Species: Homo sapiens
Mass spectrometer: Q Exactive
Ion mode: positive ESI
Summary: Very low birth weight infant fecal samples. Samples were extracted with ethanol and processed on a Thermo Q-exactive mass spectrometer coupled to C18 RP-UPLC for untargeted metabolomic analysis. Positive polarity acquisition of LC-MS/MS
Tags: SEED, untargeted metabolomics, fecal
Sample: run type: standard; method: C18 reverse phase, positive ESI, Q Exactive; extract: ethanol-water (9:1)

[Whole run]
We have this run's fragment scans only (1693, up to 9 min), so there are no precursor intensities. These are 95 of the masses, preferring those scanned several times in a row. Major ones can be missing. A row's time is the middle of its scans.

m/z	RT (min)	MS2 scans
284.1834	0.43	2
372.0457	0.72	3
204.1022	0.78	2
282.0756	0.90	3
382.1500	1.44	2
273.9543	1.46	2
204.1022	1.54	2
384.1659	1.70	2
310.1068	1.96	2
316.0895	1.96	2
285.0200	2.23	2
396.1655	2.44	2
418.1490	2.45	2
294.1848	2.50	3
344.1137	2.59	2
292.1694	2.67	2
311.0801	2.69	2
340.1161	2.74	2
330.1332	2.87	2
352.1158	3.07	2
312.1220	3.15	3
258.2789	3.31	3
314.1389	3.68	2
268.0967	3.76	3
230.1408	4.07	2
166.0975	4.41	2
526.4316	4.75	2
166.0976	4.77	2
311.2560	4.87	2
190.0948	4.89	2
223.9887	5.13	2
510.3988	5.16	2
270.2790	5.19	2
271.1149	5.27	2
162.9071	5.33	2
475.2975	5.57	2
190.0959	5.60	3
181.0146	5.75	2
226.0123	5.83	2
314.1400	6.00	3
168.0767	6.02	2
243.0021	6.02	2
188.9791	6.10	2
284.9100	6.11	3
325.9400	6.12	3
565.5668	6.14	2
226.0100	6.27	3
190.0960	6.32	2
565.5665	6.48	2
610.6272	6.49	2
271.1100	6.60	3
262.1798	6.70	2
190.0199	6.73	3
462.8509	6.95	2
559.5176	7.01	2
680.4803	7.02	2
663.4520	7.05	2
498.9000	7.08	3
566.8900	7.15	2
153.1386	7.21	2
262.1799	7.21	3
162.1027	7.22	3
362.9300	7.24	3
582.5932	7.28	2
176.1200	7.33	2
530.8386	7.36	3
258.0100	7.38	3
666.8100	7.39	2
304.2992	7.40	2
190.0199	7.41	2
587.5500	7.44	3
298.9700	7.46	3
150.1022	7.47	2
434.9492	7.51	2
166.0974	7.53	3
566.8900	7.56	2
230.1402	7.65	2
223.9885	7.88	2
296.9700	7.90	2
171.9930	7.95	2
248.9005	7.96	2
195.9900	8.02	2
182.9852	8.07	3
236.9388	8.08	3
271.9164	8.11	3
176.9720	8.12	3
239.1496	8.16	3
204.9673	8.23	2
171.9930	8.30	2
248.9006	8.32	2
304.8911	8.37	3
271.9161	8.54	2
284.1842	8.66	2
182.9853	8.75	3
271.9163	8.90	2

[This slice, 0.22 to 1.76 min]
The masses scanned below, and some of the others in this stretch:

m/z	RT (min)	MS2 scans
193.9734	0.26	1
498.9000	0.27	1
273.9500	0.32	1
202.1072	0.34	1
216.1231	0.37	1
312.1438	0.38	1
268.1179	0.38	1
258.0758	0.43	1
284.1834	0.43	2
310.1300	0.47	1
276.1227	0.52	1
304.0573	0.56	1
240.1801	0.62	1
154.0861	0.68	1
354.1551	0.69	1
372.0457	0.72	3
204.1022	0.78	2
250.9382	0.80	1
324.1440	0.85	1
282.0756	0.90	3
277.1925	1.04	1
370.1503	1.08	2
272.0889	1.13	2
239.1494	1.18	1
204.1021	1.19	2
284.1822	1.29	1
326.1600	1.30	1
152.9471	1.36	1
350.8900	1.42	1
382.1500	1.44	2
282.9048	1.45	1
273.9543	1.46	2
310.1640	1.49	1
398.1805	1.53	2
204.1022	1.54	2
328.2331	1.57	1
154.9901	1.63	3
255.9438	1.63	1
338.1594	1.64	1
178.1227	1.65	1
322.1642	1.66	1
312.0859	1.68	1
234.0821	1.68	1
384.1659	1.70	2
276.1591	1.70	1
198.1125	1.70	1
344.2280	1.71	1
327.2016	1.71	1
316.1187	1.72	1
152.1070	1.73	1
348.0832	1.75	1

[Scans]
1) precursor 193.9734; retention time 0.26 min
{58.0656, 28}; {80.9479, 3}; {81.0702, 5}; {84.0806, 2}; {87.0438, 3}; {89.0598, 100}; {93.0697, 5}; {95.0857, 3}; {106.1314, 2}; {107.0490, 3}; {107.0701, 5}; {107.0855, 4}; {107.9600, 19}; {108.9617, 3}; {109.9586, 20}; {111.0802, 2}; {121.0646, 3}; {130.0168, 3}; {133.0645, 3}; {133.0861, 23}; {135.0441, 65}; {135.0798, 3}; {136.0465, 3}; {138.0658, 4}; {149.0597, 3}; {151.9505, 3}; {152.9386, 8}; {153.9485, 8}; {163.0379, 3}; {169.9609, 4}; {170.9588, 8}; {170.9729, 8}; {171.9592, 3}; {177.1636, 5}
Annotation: No confident formula. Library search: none.

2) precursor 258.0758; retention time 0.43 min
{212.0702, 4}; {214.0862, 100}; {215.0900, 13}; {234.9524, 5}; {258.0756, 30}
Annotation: Best ion formula, uncertain: C14H12NO4+.
Assigned peaks:
  258.0756 = C14H12NO4+ (precursor)
  214.0862 = C13H12NO2+ (CO2 lost)

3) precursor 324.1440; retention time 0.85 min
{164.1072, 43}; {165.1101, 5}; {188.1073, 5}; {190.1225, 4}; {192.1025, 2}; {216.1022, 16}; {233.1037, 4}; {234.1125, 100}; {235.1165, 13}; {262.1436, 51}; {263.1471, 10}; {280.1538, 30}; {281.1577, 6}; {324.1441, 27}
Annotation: Best ion formula, uncertain: C16H22NO6+.
Assigned peaks:
  324.1441 = C16H22NO6+ (precursor)
  280.1538 = C15H22NO4+ (CO2 lost)
  262.1436 = C15H20NO3+ (CH2O3 lost)
  234.1125 = C13H16NO3+ (C3H6O3 lost)
  216.1022 = C13H14NO2+ (C3H8O4 lost)
  190.1225 = C12H16NO+ (C4H6O5 lost)
  188.1073 = C12H14NO+ (C4H8O5 lost)
  164.1072 = C10H14NO+ (C6H8O5 lost)

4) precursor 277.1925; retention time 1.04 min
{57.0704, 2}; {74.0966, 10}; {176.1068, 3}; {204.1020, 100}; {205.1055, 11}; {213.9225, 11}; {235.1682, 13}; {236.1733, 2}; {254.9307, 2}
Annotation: Small ions: 74.0966 C4H12N+. Tentative formulas, best first: C16H25N2O2+ 0.22. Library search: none.

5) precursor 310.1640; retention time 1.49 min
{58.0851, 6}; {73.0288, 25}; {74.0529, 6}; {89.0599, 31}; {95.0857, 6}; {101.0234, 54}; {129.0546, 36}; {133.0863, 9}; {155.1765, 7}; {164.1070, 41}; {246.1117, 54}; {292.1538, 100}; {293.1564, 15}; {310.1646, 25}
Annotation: The ion is C16H24NO5+.
Assigned peaks:
  310.1646 = C16H24NO5+ (precursor)
  292.1538 = C16H22NO4+ (H2O lost)
  246.1117 = C14H16NO3+
  164.1070 = C10H14NO+ (C6H10O4 lost)
  133.0863 = C6H13O3+ (C10H11NO2 lost)
  129.0546 = C6H9O3+ (C10H15NO2 lost)
  101.0234 = C4H5O3+
  95.0857 = C7H11+
  89.0599 = C4H9O2+
  73.0288 = C3H5O2+

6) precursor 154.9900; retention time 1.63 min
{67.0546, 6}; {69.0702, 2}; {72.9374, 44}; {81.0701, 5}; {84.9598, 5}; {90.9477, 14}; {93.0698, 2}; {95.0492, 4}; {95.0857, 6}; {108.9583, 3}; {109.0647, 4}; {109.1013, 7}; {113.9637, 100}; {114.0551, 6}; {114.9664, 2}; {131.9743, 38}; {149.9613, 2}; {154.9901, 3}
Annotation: Likely inorganic or metal-containing ion.

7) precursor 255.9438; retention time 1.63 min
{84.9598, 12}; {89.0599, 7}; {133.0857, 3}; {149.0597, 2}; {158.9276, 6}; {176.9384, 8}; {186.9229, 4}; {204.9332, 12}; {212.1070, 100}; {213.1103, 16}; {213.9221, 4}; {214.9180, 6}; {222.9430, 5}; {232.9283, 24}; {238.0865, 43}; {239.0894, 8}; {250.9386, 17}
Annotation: Likely inorganic or metal-containing ion.

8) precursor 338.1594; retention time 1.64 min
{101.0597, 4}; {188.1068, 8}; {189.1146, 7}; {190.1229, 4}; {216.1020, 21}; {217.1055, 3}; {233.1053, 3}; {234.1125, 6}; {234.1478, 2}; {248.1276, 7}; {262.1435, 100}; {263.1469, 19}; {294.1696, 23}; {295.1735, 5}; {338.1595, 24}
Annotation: Best ion formula, uncertain: C17H24NO6+.
Assigned peaks:
  338.1595 = C17H24NO6+ (precursor)
  294.1696 = C16H24NO4+ (CO2 lost)
  262.1435 = C15H20NO3+ (C2H4O3 lost)
  248.1276 = C14H18NO3+ (C3H6O3 lost)
  234.1125 = C13H16NO3+ (C4H8O3 lost)
  216.1020 = C13H14NO2+ (C4H10O4 lost)
  188.1068 = C12H14NO+ (C5H10O5 lost)

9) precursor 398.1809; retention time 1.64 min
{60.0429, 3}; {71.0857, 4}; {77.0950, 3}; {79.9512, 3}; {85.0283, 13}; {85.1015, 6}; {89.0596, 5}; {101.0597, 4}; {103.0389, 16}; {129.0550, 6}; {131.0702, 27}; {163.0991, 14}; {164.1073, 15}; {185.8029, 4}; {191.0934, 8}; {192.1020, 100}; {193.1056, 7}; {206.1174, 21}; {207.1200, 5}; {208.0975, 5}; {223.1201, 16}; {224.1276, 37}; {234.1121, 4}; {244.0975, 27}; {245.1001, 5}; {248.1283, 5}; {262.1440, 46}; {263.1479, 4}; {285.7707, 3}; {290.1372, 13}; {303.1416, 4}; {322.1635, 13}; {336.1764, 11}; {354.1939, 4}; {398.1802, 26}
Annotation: Best ion formula, uncertain: C19H28NO8+. A better scan would help confirm this.
Assigned peaks:
  398.1802 = C19H28NO8+ (precursor)
  322.1635 = C17H24NO5+ (C2H4O3 lost)
  290.1372 = C16H20NO4+ (C3H8O4 lost)
  262.1440 = C15H20NO3+ (C4H8O5 lost)
  248.1283 = C14H18NO3+ (C5H10O5 lost)
  234.1121 = C13H16NO3+ (C6H12O5 lost)
  224.1276 = C12H18NO3+ (C7H10O5 lost)
  223.1201 = C12H17NO3+•
  208.0975 = C11H14NO3+ (C8H14O5 lost)
  206.1174 = C12H16NO2+ (C7H12O6 lost)
  192.1020 = C11H14NO2+
  164.1073 = C10H14NO+
  163.0991 = C10H13NO+•
  131.0702 = C6H11O3+
  129.0550 = C6H9O3+
  103.0389 = C4H7O3+
  89.0596 = C4H9O2+
  85.1015 = C6H13+
  85.0283 = C4H5O2+

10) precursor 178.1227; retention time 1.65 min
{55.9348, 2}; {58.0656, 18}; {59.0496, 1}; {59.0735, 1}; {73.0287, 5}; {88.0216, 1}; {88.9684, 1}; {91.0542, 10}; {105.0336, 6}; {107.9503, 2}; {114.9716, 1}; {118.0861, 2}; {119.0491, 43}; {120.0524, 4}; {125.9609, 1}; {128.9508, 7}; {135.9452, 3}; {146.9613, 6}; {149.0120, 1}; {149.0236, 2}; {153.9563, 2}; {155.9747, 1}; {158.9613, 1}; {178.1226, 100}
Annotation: Ion C11H16NO+, likely [M]+ of C11H16NO; structure open.
Assigned peaks:
  178.1226 = C11H16NO+ (precursor)
  119.0491 = C8H7O+ (C3H9N lost)
  105.0336 = C7H5O+ (C4H11N lost)
  91.0542 = C7H7+ (C4H9NO lost)
  58.0656 = C3H8N+ (C8H8O lost)
Structure candidates for C11H16NO [M]+, most likely first:
  trimethyl(phenacyl)azanium, C[N+](C)(C)CC(=O)c1ccccc1, p=0.53
  something else, p=0.47

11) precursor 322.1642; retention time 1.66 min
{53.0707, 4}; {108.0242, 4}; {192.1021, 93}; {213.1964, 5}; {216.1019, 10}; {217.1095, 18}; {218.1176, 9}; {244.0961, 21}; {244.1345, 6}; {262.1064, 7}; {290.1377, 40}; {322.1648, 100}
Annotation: Best ion formula, uncertain: C17H24NO5+.
Assigned peaks:
  322.1648 = C17H24NO5+ (precursor)
  290.1377 = C16H20NO4+ (CH4O lost)
  262.1064 = C14H16NO4+ (C3H8O lost)
  244.1345 = C15H18NO2+ (C2H6O3 lost)
  244.0961 = C14H14NO3+
  218.1176 = C13H16NO2+ (C4H8O3 lost)
  217.1095 = C13H15NO2+•
  216.1019 = C13H14NO2+ (C4H10O3 lost)
  192.1021 = C11H14NO2+ (C6H10O3 lost)

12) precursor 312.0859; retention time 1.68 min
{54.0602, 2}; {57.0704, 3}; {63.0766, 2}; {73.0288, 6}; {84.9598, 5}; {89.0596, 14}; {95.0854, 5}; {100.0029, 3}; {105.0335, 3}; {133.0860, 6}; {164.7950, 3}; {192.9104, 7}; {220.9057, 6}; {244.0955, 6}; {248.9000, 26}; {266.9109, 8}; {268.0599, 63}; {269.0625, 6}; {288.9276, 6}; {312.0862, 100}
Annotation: Small ions: 95.0854 C7H11+, 89.0596 C4H9O2+, 73.0288 C3H5O2+, 57.0704 C4H9+. No confident formula. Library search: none.

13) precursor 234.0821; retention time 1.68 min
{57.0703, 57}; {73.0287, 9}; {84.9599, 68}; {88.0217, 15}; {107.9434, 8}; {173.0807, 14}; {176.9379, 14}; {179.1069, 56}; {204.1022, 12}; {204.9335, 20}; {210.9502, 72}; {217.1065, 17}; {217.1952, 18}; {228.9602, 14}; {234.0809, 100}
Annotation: No confident formula. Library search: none.

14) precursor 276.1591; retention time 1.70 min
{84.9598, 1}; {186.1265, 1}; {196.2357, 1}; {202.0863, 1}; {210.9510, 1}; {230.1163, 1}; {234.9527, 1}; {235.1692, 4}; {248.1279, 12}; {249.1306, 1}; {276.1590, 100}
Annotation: Best ion formula, uncertain: C16H22NO3+.
Assigned peaks:
  276.1590 = C16H22NO3+ (precursor)
  248.1279 = C14H18NO3+ (C2H4 lost)
  230.1163 = C14H16NO2+ (C2H6O lost)
  202.0863 = C12H12NO2+ (C4H10O lost)
  186.1265 = C13H16N+ (C3H6O3 lost)

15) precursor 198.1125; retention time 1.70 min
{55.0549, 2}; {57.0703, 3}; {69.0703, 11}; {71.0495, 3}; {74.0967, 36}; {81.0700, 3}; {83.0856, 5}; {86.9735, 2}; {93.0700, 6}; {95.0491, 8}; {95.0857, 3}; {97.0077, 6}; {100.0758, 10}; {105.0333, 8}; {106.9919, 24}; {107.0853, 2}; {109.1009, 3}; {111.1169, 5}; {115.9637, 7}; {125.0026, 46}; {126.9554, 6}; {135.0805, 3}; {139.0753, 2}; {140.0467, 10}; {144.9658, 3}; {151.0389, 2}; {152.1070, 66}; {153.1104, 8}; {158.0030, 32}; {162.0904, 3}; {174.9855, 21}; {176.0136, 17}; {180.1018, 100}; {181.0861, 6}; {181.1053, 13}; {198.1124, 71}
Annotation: Ion C10H16NO3+, likely [M+H]+ of C10H15NO3; structure open.
Assigned peaks:
  198.1124 = C10H16NO3+ (precursor)
  181.0861 = C10H13O3+ (NH3 lost)
  180.1018 = C10H14NO2+ (H2O lost)
  152.1070 = C9H14NO+ (CH2O2 lost)
  140.0467 = C7H8O3+•
  111.1169 = C8H15+ (C2HNO3 lost)
  105.0333 = C7H5O+
  100.0758 = C5H10NO+ (C5H6O2 lost)
  95.0491 = C6H7O+ (C4H9NO2 lost)
  93.0700 = C7H9+ (C3H7NO3 lost)
  83.0856 = C6H11+ (C4H5NO3 lost)
  74.0967 = C4H12N+ (C6H4O3 lost)
  69.0703 = C5H9+ (C5H7NO3 lost)

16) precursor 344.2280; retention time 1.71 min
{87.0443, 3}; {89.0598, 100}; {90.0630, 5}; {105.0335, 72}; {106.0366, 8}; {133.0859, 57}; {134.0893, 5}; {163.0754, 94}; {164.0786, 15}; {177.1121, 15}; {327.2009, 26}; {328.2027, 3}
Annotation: Likely heptaethylene glycol, OCCOCCOCCOCCOCCOCCOCCO (C14H30O8, [M+NH4]+). Class: Organooxygen compounds.
Assigned peaks:
  327.2009 = C14H31O8+ (NH3 lost)
  177.1121 = C8H17O4+ (*CCOCCOCCOCCO)
  163.0754 = C10H11O2+
  133.0859 = C6H13O3+ (*CCOCCOCCO)
  105.0335 = C7H5O+
  89.0598 = C4H9O2+ (*CCOCCO)
Structure candidates for C14H30O8 [M+NH4]+, most likely first:
  heptaethylene glycol, OCCOCCOCCOCCOCCOCCOCCO, p=0.89
  something else, p=0.11

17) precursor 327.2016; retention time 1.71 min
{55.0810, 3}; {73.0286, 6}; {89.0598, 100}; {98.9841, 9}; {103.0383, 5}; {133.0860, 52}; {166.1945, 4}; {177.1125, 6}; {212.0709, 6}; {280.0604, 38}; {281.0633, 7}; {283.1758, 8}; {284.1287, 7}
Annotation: Comes out with scan 16, and together they fit one molecule, C14H30O8, as [M+NH4]+ there and [M+H]+ here. heptaethylene glycol, OCCOCCOCCOCCOCCOCCOCCO; C14H30O8, [M+H]+. No standard was run.
Assigned peaks:
  283.1758 = C12H27O7+ (C2H4O lost)
  177.1125 = C8H17O4+ (*CCOCCOCCOCCO)
  133.0860 = C6H13O3+ (*CCOCCOCCO)
  103.0383 = C4H7O3+
  89.0598 = C4H9O2+ (*CCOCCO)
  73.0286 = C3H5O2+
Structure candidates for C14H30O8 [M+H]+, most likely first:
  heptaethylene glycol, OCCOCCOCCOCCOCCOCCOCCO, p=0.91
  something else, p=0.09

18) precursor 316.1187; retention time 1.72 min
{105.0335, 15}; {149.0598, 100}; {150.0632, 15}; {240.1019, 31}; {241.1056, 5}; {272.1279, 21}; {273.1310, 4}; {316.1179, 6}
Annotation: Ion C17H18NO5+, likely [M+H]+ of C17H17NO5; structure open.
Assigned peaks:
  316.1179 = C17H18NO5+ (precursor)
  272.1279 = C16H18NO3+ (CO2 lost)
  240.1019 = C15H14NO2+ (C2H4O3 lost)
  149.0598 = C9H9O2+ (C8H9NO3 lost)
  105.0335 = C7H5O+

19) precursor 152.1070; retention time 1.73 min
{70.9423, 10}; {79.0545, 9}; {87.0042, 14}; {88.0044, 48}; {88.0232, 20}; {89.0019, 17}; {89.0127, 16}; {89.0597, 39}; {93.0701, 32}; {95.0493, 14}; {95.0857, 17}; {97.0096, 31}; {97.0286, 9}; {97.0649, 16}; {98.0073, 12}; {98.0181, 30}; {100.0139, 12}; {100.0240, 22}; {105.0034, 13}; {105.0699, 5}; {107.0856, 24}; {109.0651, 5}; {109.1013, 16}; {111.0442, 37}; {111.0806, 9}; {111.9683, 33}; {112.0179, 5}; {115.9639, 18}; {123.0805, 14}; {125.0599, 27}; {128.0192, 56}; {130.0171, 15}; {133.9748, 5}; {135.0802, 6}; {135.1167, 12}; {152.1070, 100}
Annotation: Best ion formula, uncertain: C9H14NO+. Some main peaks are unassigned, so the spectrum may be mixed.

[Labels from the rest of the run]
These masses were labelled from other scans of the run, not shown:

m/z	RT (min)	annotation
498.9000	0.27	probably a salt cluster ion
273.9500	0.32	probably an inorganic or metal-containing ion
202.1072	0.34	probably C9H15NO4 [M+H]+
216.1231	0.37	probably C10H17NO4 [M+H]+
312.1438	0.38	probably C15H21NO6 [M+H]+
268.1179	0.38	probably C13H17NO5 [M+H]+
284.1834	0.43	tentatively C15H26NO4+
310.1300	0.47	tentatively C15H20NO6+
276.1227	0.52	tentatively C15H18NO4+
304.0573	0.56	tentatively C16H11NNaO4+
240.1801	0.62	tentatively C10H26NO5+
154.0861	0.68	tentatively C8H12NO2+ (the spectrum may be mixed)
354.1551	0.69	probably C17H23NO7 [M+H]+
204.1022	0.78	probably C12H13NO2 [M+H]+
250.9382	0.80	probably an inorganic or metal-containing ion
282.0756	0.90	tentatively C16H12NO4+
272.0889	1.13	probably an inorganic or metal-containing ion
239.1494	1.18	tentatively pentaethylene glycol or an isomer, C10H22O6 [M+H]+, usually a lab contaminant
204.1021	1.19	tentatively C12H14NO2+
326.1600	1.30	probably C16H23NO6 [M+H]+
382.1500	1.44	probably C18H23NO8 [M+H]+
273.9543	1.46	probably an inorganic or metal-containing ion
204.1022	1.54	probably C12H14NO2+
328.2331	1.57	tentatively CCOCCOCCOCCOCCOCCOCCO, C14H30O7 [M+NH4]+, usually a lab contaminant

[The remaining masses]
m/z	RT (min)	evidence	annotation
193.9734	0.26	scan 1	unassigned
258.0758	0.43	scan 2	tentatively C14H12NO4+
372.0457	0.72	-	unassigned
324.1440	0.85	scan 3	tentatively C16H22NO6+
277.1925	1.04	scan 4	unassigned
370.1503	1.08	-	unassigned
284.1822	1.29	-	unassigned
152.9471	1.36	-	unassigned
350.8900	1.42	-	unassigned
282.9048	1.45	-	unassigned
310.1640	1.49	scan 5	C16H24NO5+
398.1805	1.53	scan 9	tentatively C19H28NO8+
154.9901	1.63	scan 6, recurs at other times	probably an inorganic or metal-containing ion (perhaps background, or a peak's tail)
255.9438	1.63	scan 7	probably an inorganic or metal-containing ion
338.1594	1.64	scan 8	tentatively C17H24NO6+
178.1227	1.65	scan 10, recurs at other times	probably C11H16NO [M]+ (perhaps background, or a peak's tail)
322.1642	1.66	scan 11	tentatively C17H24NO5+
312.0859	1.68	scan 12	unassigned
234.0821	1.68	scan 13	unassigned
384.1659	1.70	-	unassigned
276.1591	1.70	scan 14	tentatively C16H22NO3+
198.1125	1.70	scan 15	probably C10H15NO3 [M+H]+
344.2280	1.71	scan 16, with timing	probably [M+NH4]+ of the molecule that gives 327.2016 (heptaethylene glycol), usually a lab contaminant
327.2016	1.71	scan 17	heptaethylene glycol, C14H30O8 [M+H]+, usually a lab contaminant
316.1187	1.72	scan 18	probably C17H17NO5 [M+H]+
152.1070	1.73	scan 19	tentatively C9H14NO+ (the spectrum may be mixed)
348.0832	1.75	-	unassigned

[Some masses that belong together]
- At 1.71 min, 2 masses probably come from one molecule, heptaethylene glycol (C14H30O8), usually a lab contaminant: 327.2016 [M+H]+ and 344.2280 [M+NH4]+.